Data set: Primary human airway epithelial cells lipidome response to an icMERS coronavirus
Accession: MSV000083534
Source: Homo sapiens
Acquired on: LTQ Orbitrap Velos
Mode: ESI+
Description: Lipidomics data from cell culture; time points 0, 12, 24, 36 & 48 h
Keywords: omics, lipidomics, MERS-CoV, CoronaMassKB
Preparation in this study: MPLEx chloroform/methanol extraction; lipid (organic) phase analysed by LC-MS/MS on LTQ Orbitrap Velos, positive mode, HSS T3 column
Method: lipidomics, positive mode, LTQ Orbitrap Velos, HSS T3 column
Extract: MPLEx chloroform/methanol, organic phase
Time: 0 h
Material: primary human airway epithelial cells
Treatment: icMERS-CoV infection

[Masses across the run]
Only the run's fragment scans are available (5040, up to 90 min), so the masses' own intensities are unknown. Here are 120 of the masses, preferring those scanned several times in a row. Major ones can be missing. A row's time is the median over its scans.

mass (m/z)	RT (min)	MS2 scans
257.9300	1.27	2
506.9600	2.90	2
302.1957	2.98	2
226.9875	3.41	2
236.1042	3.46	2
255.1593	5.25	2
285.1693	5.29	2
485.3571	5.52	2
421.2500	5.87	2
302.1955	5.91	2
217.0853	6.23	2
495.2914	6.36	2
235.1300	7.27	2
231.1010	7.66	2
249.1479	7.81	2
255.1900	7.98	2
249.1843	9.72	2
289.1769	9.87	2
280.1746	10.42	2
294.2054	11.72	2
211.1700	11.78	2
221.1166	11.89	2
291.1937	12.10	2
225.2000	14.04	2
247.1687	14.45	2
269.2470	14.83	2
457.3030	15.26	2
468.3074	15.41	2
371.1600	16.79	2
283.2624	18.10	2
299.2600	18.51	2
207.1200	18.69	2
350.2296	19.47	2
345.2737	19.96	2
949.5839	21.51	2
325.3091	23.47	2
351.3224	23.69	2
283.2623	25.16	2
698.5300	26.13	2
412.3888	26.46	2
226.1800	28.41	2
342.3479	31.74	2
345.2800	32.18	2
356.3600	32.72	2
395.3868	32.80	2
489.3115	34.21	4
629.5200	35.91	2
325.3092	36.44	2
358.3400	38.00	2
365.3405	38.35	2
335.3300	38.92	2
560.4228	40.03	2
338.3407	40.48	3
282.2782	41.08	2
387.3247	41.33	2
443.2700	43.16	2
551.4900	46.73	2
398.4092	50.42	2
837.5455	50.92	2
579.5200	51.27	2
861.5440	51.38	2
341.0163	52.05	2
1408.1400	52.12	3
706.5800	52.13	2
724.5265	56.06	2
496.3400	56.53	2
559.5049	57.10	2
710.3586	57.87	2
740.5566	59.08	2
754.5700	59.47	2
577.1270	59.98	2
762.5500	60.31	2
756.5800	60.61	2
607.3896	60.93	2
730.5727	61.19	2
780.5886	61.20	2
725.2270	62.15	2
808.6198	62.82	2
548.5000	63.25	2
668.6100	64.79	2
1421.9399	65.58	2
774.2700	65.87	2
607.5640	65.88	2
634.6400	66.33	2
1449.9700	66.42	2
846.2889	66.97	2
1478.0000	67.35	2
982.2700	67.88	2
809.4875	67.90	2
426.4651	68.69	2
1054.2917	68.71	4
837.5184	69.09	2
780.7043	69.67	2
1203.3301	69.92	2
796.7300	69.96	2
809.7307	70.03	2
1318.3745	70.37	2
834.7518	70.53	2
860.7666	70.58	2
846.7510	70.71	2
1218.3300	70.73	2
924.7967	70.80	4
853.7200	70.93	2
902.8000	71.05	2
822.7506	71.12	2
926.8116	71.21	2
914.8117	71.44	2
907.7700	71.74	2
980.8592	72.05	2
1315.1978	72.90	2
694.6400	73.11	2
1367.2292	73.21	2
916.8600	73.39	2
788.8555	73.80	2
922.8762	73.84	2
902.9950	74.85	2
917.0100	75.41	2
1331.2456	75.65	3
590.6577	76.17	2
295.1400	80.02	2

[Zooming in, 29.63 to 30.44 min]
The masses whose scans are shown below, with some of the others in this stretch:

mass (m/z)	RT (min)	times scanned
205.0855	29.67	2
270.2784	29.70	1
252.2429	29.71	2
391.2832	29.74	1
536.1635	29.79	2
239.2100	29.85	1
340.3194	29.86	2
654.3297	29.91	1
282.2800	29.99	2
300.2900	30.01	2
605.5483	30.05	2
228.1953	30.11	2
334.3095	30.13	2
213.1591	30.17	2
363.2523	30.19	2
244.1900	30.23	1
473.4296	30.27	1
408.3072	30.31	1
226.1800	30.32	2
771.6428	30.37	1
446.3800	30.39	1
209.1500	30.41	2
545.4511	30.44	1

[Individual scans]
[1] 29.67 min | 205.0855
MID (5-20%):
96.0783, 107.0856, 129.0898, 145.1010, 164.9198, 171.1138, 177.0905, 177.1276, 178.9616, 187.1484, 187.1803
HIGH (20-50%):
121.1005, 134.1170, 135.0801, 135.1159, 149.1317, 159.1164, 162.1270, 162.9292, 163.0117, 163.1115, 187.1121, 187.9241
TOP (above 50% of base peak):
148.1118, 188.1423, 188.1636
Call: Ion formula probably C12H13O3+. The call may need more than this one scan.

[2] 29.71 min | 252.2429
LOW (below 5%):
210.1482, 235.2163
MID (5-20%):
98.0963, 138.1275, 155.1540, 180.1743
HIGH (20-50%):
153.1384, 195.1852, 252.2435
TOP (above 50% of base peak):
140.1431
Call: Ion C15H30N3+, likely [M+H]+ of C15H29N3; structure open.
Assigned peaks: 98.0963 C6H12N+ | 138.1275 C9H16N+ | 140.1431 C9H18N+ | 153.1384 C9H17N2+ (loss of C6H13N) | 155.1540 C9H19N2+ (loss of C6H11N) | 180.1743 C12H22N+ (loss of C3H8N2) | 195.1852 C12H23N2+ (loss of C3H7N) | 252.2435 C15H30N3+ precursor

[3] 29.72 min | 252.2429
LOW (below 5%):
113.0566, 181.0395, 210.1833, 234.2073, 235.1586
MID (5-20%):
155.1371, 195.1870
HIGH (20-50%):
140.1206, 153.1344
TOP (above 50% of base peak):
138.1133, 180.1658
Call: The ion is C15H30N3+. This scan alone may not settle the call. Some main peaks are unassigned, so the spectrum may be mixed.

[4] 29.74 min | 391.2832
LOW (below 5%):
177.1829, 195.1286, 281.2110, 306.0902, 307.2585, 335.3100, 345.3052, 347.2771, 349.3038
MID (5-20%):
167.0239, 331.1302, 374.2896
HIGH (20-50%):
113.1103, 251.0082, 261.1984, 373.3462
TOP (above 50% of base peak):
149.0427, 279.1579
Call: Ion formula probably C24H39O4+. Some main peaks are unassigned, so the spectrum may be mixed.

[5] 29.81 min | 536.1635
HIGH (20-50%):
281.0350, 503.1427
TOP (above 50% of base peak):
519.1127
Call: Reads as siloxane background ion. This scan alone may not settle the call.

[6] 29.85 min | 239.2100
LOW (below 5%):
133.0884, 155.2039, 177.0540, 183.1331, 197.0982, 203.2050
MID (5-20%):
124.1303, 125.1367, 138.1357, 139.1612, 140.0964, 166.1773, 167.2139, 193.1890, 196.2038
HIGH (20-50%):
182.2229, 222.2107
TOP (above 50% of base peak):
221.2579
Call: Ion formula probably C14H27N2O+. This scan alone may not settle the call. Some main peaks are unassigned, so the spectrum may be mixed.

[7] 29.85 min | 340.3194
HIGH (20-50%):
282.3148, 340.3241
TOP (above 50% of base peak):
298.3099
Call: The ion is C21H42NO2+.
Assigned peaks: 282.3148 C19H40N+ (loss of C2H2O2) | 298.3099 C19H40NO+ (loss of C2H2O) | 340.3241 C21H42NO2+ precursor

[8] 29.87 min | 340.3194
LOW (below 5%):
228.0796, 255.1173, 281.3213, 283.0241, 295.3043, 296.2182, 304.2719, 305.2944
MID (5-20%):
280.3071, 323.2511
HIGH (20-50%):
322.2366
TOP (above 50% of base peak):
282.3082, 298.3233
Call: Ion formula probably C21H42NO2+.

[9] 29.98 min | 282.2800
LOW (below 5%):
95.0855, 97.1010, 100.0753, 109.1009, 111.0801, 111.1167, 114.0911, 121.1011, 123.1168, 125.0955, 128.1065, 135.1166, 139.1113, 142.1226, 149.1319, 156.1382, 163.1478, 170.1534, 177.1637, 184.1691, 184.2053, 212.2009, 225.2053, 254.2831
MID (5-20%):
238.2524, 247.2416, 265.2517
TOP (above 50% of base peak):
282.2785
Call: Ion formula probably C18H36NO+.
Assigned peaks: 95.0855 C7H11+ | 97.1010 C7H13+ | 100.0753 C5H10NO+ | 109.1009 C8H13+ | 111.0801 C7H11O+ | 111.1167 C8H15+ | 114.0911 C6H12NO+ | 121.1011 C9H13+ | 123.1168 C9H15+ | 125.0955 C8H13O+ | 128.1065 C7H14NO+ | 135.1166 C10H15+ | 139.1113 C9H15O+ | 142.1226 C8H16NO+ | 149.1319 C11H17+ | 156.1382 C9H18NO+ | 170.1534 C10H20NO+ | 184.1691 C11H22NO+ (loss of C7H14) | 184.2053 C12H26N+ (loss of C6H10O) | 212.2009 C13H26NO+ (loss of C5H10) | 238.2524 C16H32N+ (loss of C2H4O) | 247.2416 C18H31+ (loss of H2O + NH3) | 254.2831 C17H36N+ (loss of CO) | 265.2517 C18H33O+ (loss of NH3) | 282.2785 C18H36NO+ precursor

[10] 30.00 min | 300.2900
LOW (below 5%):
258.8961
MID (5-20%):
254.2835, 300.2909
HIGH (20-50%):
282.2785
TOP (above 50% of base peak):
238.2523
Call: Ion C18H38NO2+, likely [M+H]+ of C18H37NO2; structure open.
Assigned peaks: 238.2523 C16H32N+ (loss of C2H6O2) | 254.2835 C17H36N+ (loss of CH2O2) | 282.2785 C18H36NO+ (loss of H2O) | 300.2909 C18H38NO2+ precursor

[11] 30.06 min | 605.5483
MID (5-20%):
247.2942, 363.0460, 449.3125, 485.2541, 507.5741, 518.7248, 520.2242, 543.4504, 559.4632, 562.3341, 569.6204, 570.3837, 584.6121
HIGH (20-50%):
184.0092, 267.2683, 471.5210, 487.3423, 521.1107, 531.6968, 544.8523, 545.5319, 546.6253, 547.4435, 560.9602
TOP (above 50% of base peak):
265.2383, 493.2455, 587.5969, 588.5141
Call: The ion is C39H73O4+. This scan alone may not settle the call.

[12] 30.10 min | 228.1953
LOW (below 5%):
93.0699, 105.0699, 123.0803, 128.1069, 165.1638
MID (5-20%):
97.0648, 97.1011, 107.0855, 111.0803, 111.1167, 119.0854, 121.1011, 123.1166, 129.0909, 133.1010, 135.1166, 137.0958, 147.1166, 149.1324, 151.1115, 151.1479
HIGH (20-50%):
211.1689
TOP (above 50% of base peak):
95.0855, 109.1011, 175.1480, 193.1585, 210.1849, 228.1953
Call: The ion is C13H26NO2+.
Assigned peaks: 93.0699 C7H9+ | 95.0855 C7H11+ | 97.0648 C6H9O+ | 97.1011 C7H13+ | 107.0855 C8H11+ | 109.1011 C8H13+ | 111.0803 C7H11O+ | 111.1167 C8H15+ | 119.0854 C9H11+ | 121.1011 C9H13+ | 123.0803 C8H11O+ | 123.1166 C9H15+ | 128.1069 C7H14NO+ | 129.0909 C7H13O2+ (loss of C6H13N) | 133.1010 C10H13+ | 135.1166 C10H15+ | 147.1166 C11H15+ | 149.1324 C11H17+ | 151.1115 C10H15O+ | 151.1479 C11H19+ (loss of C2H7NO2) | 175.1480 C13H19+ (loss of 2 H2O + NH3) | 193.1585 C13H21O+ (loss of H2O + NH3) | 210.1849 C13H24NO+ (loss of H2O) | 211.1689 C13H23O2+ (loss of NH3) | 228.1953 C13H26NO2+ precursor

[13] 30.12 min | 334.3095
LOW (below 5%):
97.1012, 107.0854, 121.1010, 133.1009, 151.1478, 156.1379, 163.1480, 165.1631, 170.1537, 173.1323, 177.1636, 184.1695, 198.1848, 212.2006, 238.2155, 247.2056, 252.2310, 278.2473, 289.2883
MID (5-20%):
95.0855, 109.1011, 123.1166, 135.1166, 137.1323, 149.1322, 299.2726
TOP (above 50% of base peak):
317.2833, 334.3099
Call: The ion is C22H40NO+.
Assigned peaks: 95.0855 C7H11+ | 109.1011 C8H13+ | 121.1010 C9H13+ | 123.1166 C9H15+ | 135.1166 C10H15+ | 137.1323 C10H17+ | 149.1322 C11H17+ | 151.1478 C11H19+ | 163.1480 C12H19+ | 184.1695 C11H22NO+ | 198.1848 C12H24NO+ | 212.2006 C13H26NO+ | 289.2883 C21H37+ (loss of CH3NO) | 299.2726 C22H35+ (loss of H2O + NH3) | 317.2833 C22H37O+ (loss of NH3) | 334.3099 C22H40NO+ precursor

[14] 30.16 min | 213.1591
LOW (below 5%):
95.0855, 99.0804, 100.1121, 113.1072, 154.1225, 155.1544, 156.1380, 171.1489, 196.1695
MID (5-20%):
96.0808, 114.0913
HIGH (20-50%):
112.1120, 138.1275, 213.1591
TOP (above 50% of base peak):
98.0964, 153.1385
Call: The ion is C11H21N2O2+.
Assigned peaks: 95.0855 C7H11+ | 96.0808 C6H10N+ | 98.0964 C6H12N+ | 112.1120 C7H14N+ | 114.0913 C6H12NO+ (loss of C5H9NO) | 138.1275 C9H16N+ (loss of C2H5NO2) | 153.1385 C9H17N2+ (loss of C2H4O2) | 154.1225 C9H16NO+ (loss of C2H5NO) | 213.1591 C11H21N2O2+ precursor

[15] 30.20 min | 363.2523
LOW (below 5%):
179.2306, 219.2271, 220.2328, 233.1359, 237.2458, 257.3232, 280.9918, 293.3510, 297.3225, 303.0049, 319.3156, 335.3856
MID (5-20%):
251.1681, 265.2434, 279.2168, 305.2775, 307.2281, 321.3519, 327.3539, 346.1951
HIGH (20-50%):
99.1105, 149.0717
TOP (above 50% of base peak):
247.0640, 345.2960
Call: The ion is C22H35O4+. This scan alone may not settle the call. Some main peaks are unassigned, so the spectrum may be mixed.

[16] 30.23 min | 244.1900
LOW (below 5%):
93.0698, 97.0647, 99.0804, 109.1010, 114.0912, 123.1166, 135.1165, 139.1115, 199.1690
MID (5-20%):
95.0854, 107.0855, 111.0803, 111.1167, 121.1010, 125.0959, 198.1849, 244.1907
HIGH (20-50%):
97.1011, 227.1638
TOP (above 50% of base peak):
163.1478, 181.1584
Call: The ion is C13H26NO3+.
Assigned peaks: 95.0854 C7H11+ | 97.0647 C6H9O+ | 97.1011 C7H13+ | 107.0855 C8H11+ | 109.1010 C8H13+ | 111.0803 C7H11O+ | 111.1167 C8H15+ | 121.1010 C9H13+ | 123.1166 C9H15+ | 125.0959 C8H13O+ | 163.1478 C12H19+ | 181.1584 C12H21O+ (loss of CH5NO2) | 198.1849 C12H24NO+ (loss of CH2O2) | 227.1638 C13H23O3+ (loss of NH3) | 244.1907 C13H26NO3+ precursor

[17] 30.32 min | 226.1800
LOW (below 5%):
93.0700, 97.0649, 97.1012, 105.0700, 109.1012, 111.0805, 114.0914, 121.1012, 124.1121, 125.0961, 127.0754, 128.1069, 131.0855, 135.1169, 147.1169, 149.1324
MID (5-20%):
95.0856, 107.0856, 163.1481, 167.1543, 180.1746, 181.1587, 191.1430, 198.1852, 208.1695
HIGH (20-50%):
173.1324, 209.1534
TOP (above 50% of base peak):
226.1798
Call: The ion is C13H24NO2+.
Assigned peaks: 93.0700 C7H9+ | 95.0856 C7H11+ | 97.0649 C6H9O+ | 107.0856 C8H11+ | 109.1012 C8H13+ | 111.0805 C7H11O+ | 114.0914 C6H12NO+ | 121.1012 C9H13+ | 125.0961 C8H13O+ | 131.0855 C10H11+ | 135.1169 C10H15+ (loss of C3H9NO2) | 147.1169 C11H15+ | 149.1324 C11H17+ (loss of C2H7NO2) | 163.1481 C12H19+ (loss of CH5NO2) | 173.1324 C13H17+ (loss of 2 H2O + NH3) | 180.1746 C12H22N+ (loss of CH2O2) | 181.1587 C12H21O+ (loss of CH3NO) | 191.1430 C13H19O+ (loss of H2O + NH3) | 198.1852 C12H24NO+ (loss of CO) | 208.1695 C13H22NO+ (loss of H2O) | 209.1534 C13H21O2+ (loss of NH3) | 226.1798 C13H24NO2+ precursor

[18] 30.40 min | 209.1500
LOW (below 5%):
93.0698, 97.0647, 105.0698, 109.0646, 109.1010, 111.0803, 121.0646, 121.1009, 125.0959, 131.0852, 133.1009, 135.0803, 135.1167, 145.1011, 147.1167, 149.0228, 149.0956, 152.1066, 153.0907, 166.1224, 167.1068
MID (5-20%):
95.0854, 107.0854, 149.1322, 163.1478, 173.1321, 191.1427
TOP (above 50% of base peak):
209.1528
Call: The ion is C13H21O2+.
Assigned peaks: 93.0698 C7H9+ | 95.0854 C7H11+ | 97.0647 C6H9O+ | 105.0698 C8H9+ | 107.0854 C8H11+ | 109.0646 C7H9O+ | 109.1010 C8H13+ | 111.0803 C7H11O+ (loss of C6H10O) | 121.0646 C8H9O+ (loss of C5H12O) | 121.1009 C9H13+ (loss of C4H8O2) | 125.0959 C8H13O+ (loss of C5H8O) | 131.0852 C10H11+ | 133.1009 C10H13+ (loss of C3H8O2) | 135.0803 C9H11O+ (loss of C4H10O) | 135.1167 C10H15+ (loss of C3H6O2) | 145.1011 C11H13+ | 147.1167 C11H15+ (loss of C2H6O2) | 149.0956 C10H13O+ (loss of C3H8O) | 149.1322 C11H17+ (loss of C2H4O2) | 153.0907 C9H13O2+ (loss of C4H8) | 163.1478 C12H19+ (loss of CH2O2) | 167.1068 C10H15O2+ (loss of C3H6) | 173.1321 C13H17+ (loss of 2 H2O) | 191.1427 C13H19O+ (loss of H2O) | 209.1528 C13H21O2+ precursor

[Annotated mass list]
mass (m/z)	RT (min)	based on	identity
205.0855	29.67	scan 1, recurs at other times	tentatively C12H13O3+ (perhaps background, or a peak's tail)
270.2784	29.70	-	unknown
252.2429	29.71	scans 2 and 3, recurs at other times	probably C15H29N3 [M+H]+ (perhaps background, or a peak's tail)
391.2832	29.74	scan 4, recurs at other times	tentatively C24H39O4+ (the spectrum may be mixed) (perhaps background, or a peak's tail)
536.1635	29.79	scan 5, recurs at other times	probably a siloxane background ion (perhaps background, or a peak's tail)
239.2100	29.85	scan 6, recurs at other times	tentatively C14H27N2O+ (the spectrum may be mixed) (perhaps background, or a peak's tail)
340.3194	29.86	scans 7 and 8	C21H42NO2+
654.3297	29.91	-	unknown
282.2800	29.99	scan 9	tentatively C18H36NO+
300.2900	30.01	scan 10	probably C18H37NO2 [M+H]+
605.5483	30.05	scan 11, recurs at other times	probably C39H73O4+ (perhaps background, or a peak's tail)
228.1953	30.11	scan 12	C13H26NO2+
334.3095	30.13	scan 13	C22H40NO+
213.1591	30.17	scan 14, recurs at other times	C11H21N2O2+ (perhaps background, or a peak's tail)
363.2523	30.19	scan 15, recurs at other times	probably C22H35O4+ (the spectrum may be mixed) (perhaps background, or a peak's tail)
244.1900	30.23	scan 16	C13H26NO3+
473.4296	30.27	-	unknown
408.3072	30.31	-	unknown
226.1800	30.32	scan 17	C13H24NO2+
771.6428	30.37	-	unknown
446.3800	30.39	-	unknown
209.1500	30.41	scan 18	C13H21O2+
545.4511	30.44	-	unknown